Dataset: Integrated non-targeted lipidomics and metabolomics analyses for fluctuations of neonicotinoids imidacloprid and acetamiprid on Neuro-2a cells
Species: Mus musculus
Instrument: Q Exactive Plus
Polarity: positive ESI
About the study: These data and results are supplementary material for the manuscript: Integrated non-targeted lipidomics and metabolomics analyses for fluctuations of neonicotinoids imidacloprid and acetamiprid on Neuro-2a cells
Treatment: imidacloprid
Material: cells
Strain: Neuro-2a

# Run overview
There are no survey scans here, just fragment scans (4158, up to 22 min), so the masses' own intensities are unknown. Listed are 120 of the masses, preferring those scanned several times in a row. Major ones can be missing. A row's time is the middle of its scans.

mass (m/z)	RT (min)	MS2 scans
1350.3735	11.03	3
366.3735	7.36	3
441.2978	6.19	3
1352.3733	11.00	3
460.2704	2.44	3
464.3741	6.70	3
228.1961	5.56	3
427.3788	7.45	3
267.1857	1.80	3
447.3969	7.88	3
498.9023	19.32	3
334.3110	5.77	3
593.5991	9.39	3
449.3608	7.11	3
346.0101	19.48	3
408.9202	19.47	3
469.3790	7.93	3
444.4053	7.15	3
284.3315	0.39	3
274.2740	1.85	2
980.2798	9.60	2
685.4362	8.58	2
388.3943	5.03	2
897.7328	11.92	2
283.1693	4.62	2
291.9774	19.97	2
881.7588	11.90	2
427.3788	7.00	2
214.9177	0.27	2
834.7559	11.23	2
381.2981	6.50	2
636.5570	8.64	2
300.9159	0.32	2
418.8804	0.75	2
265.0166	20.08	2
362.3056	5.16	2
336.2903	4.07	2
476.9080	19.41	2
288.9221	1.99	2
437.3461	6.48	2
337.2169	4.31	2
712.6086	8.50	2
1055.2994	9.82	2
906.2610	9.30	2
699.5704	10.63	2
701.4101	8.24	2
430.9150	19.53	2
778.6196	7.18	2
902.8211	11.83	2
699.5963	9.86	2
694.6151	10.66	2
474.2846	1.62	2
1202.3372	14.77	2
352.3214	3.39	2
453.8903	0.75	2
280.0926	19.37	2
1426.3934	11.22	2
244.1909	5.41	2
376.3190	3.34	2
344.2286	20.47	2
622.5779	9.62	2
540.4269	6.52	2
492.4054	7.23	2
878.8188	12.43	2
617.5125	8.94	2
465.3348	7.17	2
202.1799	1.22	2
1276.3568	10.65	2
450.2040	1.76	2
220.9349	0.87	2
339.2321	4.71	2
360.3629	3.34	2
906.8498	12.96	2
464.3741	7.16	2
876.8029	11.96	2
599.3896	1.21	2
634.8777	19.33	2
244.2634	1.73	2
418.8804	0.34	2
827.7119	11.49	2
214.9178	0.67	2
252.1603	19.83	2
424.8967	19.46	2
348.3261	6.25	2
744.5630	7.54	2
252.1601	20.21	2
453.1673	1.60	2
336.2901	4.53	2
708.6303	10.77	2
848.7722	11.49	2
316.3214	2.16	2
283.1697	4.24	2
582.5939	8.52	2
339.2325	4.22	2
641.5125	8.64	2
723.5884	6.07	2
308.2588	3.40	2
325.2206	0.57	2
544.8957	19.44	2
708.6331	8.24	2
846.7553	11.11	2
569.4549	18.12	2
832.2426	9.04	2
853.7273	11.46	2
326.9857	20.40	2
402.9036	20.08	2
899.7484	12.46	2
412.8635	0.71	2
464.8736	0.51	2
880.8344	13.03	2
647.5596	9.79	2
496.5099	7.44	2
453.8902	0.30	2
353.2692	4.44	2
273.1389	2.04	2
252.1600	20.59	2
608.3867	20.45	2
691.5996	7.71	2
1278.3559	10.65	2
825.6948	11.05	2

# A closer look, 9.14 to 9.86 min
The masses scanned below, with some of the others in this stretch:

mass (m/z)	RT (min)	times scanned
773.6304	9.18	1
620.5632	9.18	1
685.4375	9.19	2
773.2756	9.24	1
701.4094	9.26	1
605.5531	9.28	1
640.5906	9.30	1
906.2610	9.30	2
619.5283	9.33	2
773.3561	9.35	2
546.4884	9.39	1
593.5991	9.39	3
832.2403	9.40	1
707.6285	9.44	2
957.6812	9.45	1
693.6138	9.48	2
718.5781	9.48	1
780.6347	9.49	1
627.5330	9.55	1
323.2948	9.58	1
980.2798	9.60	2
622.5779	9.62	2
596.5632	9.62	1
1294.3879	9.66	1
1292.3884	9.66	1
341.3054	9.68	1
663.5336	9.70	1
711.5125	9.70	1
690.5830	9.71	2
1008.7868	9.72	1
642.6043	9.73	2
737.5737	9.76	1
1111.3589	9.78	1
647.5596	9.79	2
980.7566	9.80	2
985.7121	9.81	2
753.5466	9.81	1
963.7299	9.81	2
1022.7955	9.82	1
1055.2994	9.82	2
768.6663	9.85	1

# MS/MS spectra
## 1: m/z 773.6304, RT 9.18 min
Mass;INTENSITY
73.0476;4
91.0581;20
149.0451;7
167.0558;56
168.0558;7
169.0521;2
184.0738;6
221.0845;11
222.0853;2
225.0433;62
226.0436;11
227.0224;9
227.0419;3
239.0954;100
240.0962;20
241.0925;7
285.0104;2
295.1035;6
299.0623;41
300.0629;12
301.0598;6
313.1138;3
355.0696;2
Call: Reads as siloxane background ion.

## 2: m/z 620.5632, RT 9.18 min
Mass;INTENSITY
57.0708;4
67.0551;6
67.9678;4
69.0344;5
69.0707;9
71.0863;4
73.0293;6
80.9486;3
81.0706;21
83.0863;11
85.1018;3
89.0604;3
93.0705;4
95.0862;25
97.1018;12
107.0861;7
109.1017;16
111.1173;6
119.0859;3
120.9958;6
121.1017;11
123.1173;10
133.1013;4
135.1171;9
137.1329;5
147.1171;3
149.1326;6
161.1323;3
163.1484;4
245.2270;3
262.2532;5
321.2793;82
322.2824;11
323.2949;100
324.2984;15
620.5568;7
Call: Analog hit: DG 36:3 | [M+NH4]+ | delta -15.9949 | -O. So [M+NH4]+ of C39H70O4. The scaffold is a hypothesis.
Peak formulas, by exact mass:
620.5568 = C39H74NO4+ precursor
323.2949 = C21H39O2+
321.2793 = C21H37O2+
245.2270 = C18H29+
163.1484 = C12H19+
161.1323 = C12H17+
149.1326 = C11H17+
147.1171 = C11H15+
137.1329 = C10H17+
135.1171 = C10H15+
133.1013 = C10H13+
121.1017 = C9H13+
119.0859 = C9H11+
111.1173 = C8H15+
109.1017 = C8H13+
107.0861 = C8H11+
97.1018 = C7H13+
95.0862 = C7H11+

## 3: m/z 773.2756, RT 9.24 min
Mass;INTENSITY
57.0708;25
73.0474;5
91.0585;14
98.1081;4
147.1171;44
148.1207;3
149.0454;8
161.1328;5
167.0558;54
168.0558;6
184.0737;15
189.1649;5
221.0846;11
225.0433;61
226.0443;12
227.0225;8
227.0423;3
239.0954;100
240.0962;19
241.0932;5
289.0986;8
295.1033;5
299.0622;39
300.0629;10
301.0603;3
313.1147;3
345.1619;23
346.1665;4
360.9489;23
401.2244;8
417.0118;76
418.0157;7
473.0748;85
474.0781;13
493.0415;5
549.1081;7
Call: Reads as siloxane background ion. A better scan would help confirm this.

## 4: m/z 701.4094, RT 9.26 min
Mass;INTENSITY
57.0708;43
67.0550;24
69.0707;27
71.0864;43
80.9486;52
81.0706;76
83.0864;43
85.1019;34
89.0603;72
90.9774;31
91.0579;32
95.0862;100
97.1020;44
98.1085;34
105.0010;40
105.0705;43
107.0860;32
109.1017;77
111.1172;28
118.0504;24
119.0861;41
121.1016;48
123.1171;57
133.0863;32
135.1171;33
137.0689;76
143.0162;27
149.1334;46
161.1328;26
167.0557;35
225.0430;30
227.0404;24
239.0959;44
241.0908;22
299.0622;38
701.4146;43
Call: By mass alone: 161.1328 C12H17+, 149.1334 C11H17+, 135.1171 C10H15+, 133.0863 C6H13O3+, 121.1016 C9H13+, 119.0861 C9H11+, 118.0504 C4H8NO3+, 111.1172 C8H15+, 109.1017 C8H13+, 107.0860 C8H11+, 105.0705 C8H9+, 97.1020 C7H13+, 95.0862 C7H11+, 89.0603 C4H9O2+, 85.1019 C6H13+, 83.0864 C6H11+, 81.0706 C6H9+, 71.0864 C5H11+, 69.0707 C5H9+, 67.0550 C5H7+, 57.0708 C4H9+. Often a marker: 133.0863 (polyethylene glycol unit), 89.0603 (polyethylene glycol unit); isomers are possible.

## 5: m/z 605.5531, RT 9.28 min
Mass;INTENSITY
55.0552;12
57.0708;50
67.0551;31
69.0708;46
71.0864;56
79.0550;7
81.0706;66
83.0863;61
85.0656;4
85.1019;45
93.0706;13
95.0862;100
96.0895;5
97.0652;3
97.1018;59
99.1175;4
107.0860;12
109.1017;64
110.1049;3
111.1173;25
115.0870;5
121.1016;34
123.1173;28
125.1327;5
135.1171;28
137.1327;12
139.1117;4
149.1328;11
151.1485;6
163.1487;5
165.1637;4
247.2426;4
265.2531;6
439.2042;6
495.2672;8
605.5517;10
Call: The ion is C39H73O4+.
Peak formulas, by exact mass:
605.5517 = C39H73O4+ precursor
265.2531 = C18H33O+
247.2426 = C18H31+
165.1637 = C12H21+
163.1487 = C12H19+
151.1485 = C11H19+
149.1328 = C11H17+
137.1327 = C10H17+
135.1171 = C10H15+
125.1327 = C9H17+
121.1016 = C9H13+
111.1173 = C8H15+
109.1017 = C8H13+
107.0860 = C8H11+
99.1175 = C7H15+
97.1018 = C7H13+
95.0862 = C7H11+
93.0706 = C7H9+
85.1019 = C6H13+
85.0656 = C5H9O+
83.0863 = C6H11+
81.0706 = C6H9+
79.0550 = C6H7+
71.0864 = C5H11+
69.0708 = C5H9+
67.0551 = C5H7+
57.0708 = C4H9+
55.0552 = C4H7+

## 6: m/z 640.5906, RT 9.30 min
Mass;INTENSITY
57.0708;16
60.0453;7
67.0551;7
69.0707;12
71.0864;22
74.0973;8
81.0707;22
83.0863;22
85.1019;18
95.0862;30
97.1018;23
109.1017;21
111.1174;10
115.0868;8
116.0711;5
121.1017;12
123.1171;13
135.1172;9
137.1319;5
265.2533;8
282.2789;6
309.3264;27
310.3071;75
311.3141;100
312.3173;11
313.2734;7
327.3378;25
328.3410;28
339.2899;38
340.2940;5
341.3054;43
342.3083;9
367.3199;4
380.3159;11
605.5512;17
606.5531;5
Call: Fragments are those of a diacylglycerol. Mass fits DG 18:0_18:1, C39H74O5, as [M+NH4]+. Chain lengths come from the fragments; sn-positions and double-bond positions are open.
Peak formulas, by exact mass:
605.5512 = C39H73O4+ (loss of H2O + NH3)
341.3054 = C21H41O3+
339.2899 = C21H39O3+
265.2533 = C18H33O+
135.1172 = C10H15+
121.1017 = C9H13+
116.0711 = C5H10NO2+
111.1174 = C8H15+
109.1017 = C8H13+
97.1018 = C7H13+
95.0862 = C7H11+
85.1019 = C6H13+
83.0863 = C6H11+
81.0707 = C6H9+
74.0973 = C4H12N+
71.0864 = C5H11+
69.0707 = C5H9+
67.0551 = C5H7+
60.0453 = C2H6NO+
57.0708 = C4H9+

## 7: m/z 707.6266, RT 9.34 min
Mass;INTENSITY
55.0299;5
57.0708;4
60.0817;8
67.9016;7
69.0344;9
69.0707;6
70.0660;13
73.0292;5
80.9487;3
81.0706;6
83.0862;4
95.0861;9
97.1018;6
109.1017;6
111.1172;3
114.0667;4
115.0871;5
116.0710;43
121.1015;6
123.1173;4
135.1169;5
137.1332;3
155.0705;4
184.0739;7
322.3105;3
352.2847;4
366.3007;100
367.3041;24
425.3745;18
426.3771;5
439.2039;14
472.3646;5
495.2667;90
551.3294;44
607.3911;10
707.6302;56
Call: By mass alone: 121.1015 C9H13+, 116.0710 C5H10NO2+, 115.0871 C5H11N2O+, 109.1017 C8H13+, 97.1018 C7H13+, 95.0861 C7H11+, 81.0706 C6H9+, 70.0660 C4H8N+, 69.0707 C5H9+, 69.0344 C4H5O+, 60.0817 C3H10N+, 55.0299 C2H3N2+.

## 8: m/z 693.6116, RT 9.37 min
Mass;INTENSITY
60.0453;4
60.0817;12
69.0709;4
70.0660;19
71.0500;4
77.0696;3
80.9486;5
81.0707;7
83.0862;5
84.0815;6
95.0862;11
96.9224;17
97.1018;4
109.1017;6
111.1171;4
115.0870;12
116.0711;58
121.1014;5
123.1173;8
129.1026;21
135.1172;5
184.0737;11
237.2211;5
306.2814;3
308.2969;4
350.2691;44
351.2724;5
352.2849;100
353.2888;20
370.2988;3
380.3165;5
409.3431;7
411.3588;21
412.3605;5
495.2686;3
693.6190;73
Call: By mass alone: 129.1026 C6H13N2O+, 121.1014 C9H13+, 116.0711 C5H10NO2+, 115.0870 C5H11N2O+, 109.1017 C8H13+, 95.0862 C7H11+, 84.0815 C5H10N+, 83.0862 C6H11+, 81.0707 C6H9+, 70.0660 C4H8N+, 60.0817 C3H10N+. Often a marker: 70.0660 (proline immonium); isomers are possible.

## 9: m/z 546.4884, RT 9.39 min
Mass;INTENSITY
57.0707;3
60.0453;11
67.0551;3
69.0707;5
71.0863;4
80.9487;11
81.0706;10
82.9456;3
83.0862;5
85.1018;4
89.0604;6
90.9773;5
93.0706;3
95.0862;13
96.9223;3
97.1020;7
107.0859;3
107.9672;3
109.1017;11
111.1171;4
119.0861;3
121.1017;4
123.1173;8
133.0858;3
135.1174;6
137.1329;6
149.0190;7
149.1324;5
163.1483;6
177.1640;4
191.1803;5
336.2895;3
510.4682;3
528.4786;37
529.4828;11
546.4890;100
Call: Ion formula probably C35H64NO3+.
Peak formulas, by exact mass:
546.4890 = C35H64NO3+ precursor
528.4786 = C35H62NO2+ (loss of H2O)
510.4682 = C35H60NO+ (loss of 2 H2O)
191.1803 = C14H23+
177.1640 = C13H21+
163.1483 = C12H19+
149.1324 = C11H17+
137.1329 = C10H17+
135.1174 = C10H15+
121.1017 = C9H13+
119.0861 = C9H11+
111.1171 = C8H15+
109.1017 = C8H13+
107.0859 = C8H11+
97.1020 = C7H13+
95.0862 = C7H11+
93.0706 = C7H9+
85.1018 = C6H13+
83.0862 = C6H11+
81.0706 = C6H9+
71.0863 = C5H11+
69.0707 = C5H9+
67.0551 = C5H7+
60.0453 = C2H6NO+
57.0707 = C4H9+

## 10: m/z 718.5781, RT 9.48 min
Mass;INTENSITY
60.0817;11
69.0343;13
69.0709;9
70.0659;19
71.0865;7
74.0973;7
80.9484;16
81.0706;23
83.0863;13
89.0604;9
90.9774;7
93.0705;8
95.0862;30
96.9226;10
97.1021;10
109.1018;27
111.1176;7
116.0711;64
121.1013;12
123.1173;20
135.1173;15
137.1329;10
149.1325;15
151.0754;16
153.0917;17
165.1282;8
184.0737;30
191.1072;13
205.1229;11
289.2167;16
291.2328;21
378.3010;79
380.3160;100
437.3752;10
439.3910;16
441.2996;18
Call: By mass alone: 165.1282 C11H17O+, 149.1325 C11H17+, 137.1329 C10H17+, 135.1173 C10H15+, 121.1013 C9H13+, 116.0711 C5H10NO2+, 111.1176 C8H15+, 109.1018 C8H13+, 97.1021 C7H13+, 95.0862 C7H11+, 93.0705 C7H9+, 89.0604 C4H9O2+, 83.0863 C6H11+, 81.0706 C6H9+, 74.0973 C4H12N+, 71.0865 C5H11+, 70.0659 C4H8N+, 69.0709 C5H9+, 69.0343 C4H5O+, 60.0817 C3H10N+. Often a marker: 70.0659 (proline immonium); isomers are possible. Candidate ion formulas, none certain: C47H76NO4+, score 0.35; C40H81NO7P+, score 0.17.

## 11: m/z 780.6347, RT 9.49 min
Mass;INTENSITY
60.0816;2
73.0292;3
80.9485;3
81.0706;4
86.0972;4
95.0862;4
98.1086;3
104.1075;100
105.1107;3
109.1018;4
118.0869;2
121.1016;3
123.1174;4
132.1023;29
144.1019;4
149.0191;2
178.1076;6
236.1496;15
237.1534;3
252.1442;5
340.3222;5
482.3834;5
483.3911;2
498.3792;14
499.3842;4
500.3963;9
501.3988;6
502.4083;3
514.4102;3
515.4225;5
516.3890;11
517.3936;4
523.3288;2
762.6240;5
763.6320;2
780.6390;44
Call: Likely formula C46H85NO8 ([M+H]+, ion C46H86NO8+).
Peak formulas, by exact mass:
780.6390 = C46H86NO8+ precursor
500.3963 = C28H54NO6+
498.3792 = C28H52NO6+
340.3222 = C21H42NO2+
236.1496 = C10H22NO5+
178.1076 = C7H16NO4+
132.1023 = C6H14NO2+
104.1075 = C5H14NO+
95.0862 = C7H11+
86.0972 = C5H12N+

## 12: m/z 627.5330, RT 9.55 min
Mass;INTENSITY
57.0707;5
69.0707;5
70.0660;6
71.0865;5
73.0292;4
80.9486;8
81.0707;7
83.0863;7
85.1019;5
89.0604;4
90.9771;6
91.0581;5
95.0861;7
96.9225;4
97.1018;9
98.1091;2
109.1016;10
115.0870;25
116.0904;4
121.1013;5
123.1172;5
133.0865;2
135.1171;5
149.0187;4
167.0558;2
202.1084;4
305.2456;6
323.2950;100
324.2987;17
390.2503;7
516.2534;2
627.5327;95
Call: Likely formula C39H72O4 ([M+Na]+, ion C39H72NaO4+). Class: Fatty Acyls.
Peak formulas, by exact mass:
627.5327 = C39H72NaO4+ precursor
323.2950 = C21H39O2+
305.2456 = C18H34NaO2+
135.1171 = C10H15+
121.1013 = C9H13+
109.1016 = C8H13+
97.1018 = C7H13+
95.0861 = C7H11+
85.1019 = C6H13+
83.0863 = C6H11+
81.0707 = C6H9+
71.0865 = C5H11+
69.0707 = C5H9+
57.0707 = C4H9+

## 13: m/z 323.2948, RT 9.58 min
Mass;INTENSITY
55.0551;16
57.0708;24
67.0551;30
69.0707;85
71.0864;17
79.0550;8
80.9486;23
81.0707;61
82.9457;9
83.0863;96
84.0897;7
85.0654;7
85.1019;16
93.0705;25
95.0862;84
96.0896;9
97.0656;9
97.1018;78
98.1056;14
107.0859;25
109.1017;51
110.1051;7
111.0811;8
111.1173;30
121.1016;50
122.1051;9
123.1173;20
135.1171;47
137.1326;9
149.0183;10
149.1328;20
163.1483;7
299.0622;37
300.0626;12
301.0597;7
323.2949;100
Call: The ion is C21H39O2+. Possibly formed in the source.
Peak formulas, by exact mass:
323.2949 = C21H39O2+ precursor
163.1483 = C12H19+
149.1328 = C11H17+
137.1326 = C10H17+
135.1171 = C10H15+
121.1016 = C9H13+
111.1173 = C8H15+
111.0811 = C7H11O+
109.1017 = C8H13+
107.0859 = C8H11+
97.1018 = C7H13+
97.0656 = C6H9O+
95.0862 = C7H11+
93.0705 = C7H9+
85.1019 = C6H13+
85.0654 = C5H9O+
83.0863 = C6H11+
81.0707 = C6H9+
79.0550 = C6H7+
71.0864 = C5H11+
69.0707 = C5H9+
67.0551 = C5H7+
57.0708 = C4H9+
55.0551 = C4H7+

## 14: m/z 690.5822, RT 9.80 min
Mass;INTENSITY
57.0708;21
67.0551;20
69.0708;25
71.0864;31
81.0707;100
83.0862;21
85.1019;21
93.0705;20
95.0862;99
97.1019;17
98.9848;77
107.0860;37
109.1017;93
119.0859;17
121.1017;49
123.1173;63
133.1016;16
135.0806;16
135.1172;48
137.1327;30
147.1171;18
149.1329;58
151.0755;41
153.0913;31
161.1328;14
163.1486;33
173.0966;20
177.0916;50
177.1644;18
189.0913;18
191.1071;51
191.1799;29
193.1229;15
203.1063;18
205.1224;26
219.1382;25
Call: Candidate ion formulas, none certain: C46H76NO3+, score 0.72. The first would be C46H72O3 as [M+NH4]+. Under C46H76NO3+: fragment formulas: 219.1382 C14H19O2+, 205.1224 C13H17O2+, 193.1229 C12H17O2+, 191.1799 C14H23+, 191.1071 C12H15O2+, 189.0913 C12H13O2+, 177.1644 C13H21+, 177.0916 C11H13O2+, 173.0966 C12H13O+, 163.1486 C12H19+, 161.1328 C12H17+, 153.0913 C9H13O2+, 151.0755 C9H11O2+, 149.1329 C11H17+, 147.1171 C11H15+, 137.1327 C10H17+, 135.1172 C10H15+, 135.0806 C9H11O+, 133.1016 C10H13+, 121.1017 C9H13+, 119.0859 C9H11+, 109.1017 C8H13+, 107.0860 C8H11+, 97.1019 C7H13+, 95.0862 C7H11+, 93.0705 C7H9+, 85.1019 C6H13+, 83.0862 C6H11+, 81.0707 C6H9+, 71.0864 C5H11+, 69.0708 C5H9+, 67.0551 C5H7+, 57.0708 C4H9+.

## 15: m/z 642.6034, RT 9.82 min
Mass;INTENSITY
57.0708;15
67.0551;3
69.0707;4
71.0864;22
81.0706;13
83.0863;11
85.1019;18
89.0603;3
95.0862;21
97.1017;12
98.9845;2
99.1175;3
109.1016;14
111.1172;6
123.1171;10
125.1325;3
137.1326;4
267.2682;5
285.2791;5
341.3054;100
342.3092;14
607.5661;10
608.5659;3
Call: DG 18:0_18:0, C39H76O5, [M+NH4]+; diacylglycerol by its class-specific fragments. Branching and the place of the chain on the backbone are not determined.
Peak formulas, by exact mass:
607.5661 = C39H75O4+ (loss of H2O + NH3)
341.3054 = C21H41O3+
285.2791 = C18H37O2+
111.1172 = C8H15+
109.1016 = C8H13+
97.1017 = C7H13+
95.0862 = C7H11+
85.1019 = C6H13+
83.0863 = C6H11+
81.0706 = C6H9+
71.0864 = C5H11+
69.0707 = C5H9+
57.0708 = C4H9+

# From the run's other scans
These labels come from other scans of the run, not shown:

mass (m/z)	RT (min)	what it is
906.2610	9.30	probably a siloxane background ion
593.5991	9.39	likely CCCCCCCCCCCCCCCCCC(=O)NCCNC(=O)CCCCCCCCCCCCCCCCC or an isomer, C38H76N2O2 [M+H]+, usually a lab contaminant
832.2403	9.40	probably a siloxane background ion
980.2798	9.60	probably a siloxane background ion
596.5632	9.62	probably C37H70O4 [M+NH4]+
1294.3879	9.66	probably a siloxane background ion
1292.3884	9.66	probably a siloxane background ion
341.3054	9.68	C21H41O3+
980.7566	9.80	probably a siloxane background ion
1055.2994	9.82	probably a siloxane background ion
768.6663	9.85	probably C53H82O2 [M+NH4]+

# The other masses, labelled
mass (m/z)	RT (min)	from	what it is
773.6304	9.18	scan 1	probably a siloxane background ion
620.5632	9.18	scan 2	probably C39H70O4 [M+NH4]+
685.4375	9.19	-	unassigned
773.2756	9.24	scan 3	probably a siloxane background ion
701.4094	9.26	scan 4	unassigned
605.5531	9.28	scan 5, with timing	probably [M+H-H2O]+ of the molecule that gives 640.5906 (DG 18:0_18:1)
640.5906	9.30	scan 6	DG 18:0_18:1, C39H74O5 [M+NH4]+
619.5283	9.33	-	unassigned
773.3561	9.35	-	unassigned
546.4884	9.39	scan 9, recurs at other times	tentatively C35H64NO3+ (perhaps background, or a peak's tail)
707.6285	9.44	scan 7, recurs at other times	unassigned (perhaps background, or a peak's tail)
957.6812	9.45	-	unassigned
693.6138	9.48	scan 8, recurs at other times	unassigned (perhaps background, or a peak's tail)
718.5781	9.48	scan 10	unassigned
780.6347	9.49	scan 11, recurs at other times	probably C46H85NO8 [M+H]+ (perhaps background, or a peak's tail)
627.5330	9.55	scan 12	probably C39H72O4 [M+Na]+
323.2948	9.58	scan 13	C21H39O2+
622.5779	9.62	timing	probably [M+NH4]+ of the molecule that gives 627.5330 (C39H72O4)
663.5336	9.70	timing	probably [M+K]+ of the molecule that gives 642.6043 (DG 18:0_18:0)
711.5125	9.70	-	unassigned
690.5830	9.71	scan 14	unassigned
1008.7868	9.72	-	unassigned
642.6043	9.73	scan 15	DG 18:0_18:0, C39H76O5 [M+NH4]+
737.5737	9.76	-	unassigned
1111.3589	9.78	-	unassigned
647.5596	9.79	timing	probably [M+Na]+ of the molecule that gives 642.6043 (DG 18:0_18:0)
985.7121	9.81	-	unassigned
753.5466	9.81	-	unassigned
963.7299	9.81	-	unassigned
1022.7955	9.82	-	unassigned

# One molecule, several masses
- At 9.30 min, 2 masses probably come from one molecule, DG 18:0_18:1 (C39H74O5): 640.5906 [M+NH4]+ and 605.5531 [M+H-H2O]+.
- At 9.55 min, 2 masses probably come from one molecule, C39H72O4: 627.5330 [M+Na]+ and 622.5779 [M+NH4]+.
- At 9.73 min, 3 masses probably come from one molecule, DG 18:0_18:0 (C39H76O5): 642.6043 [M+NH4]+, 647.5596 [M+Na]+ and 663.5336 [M+K]+.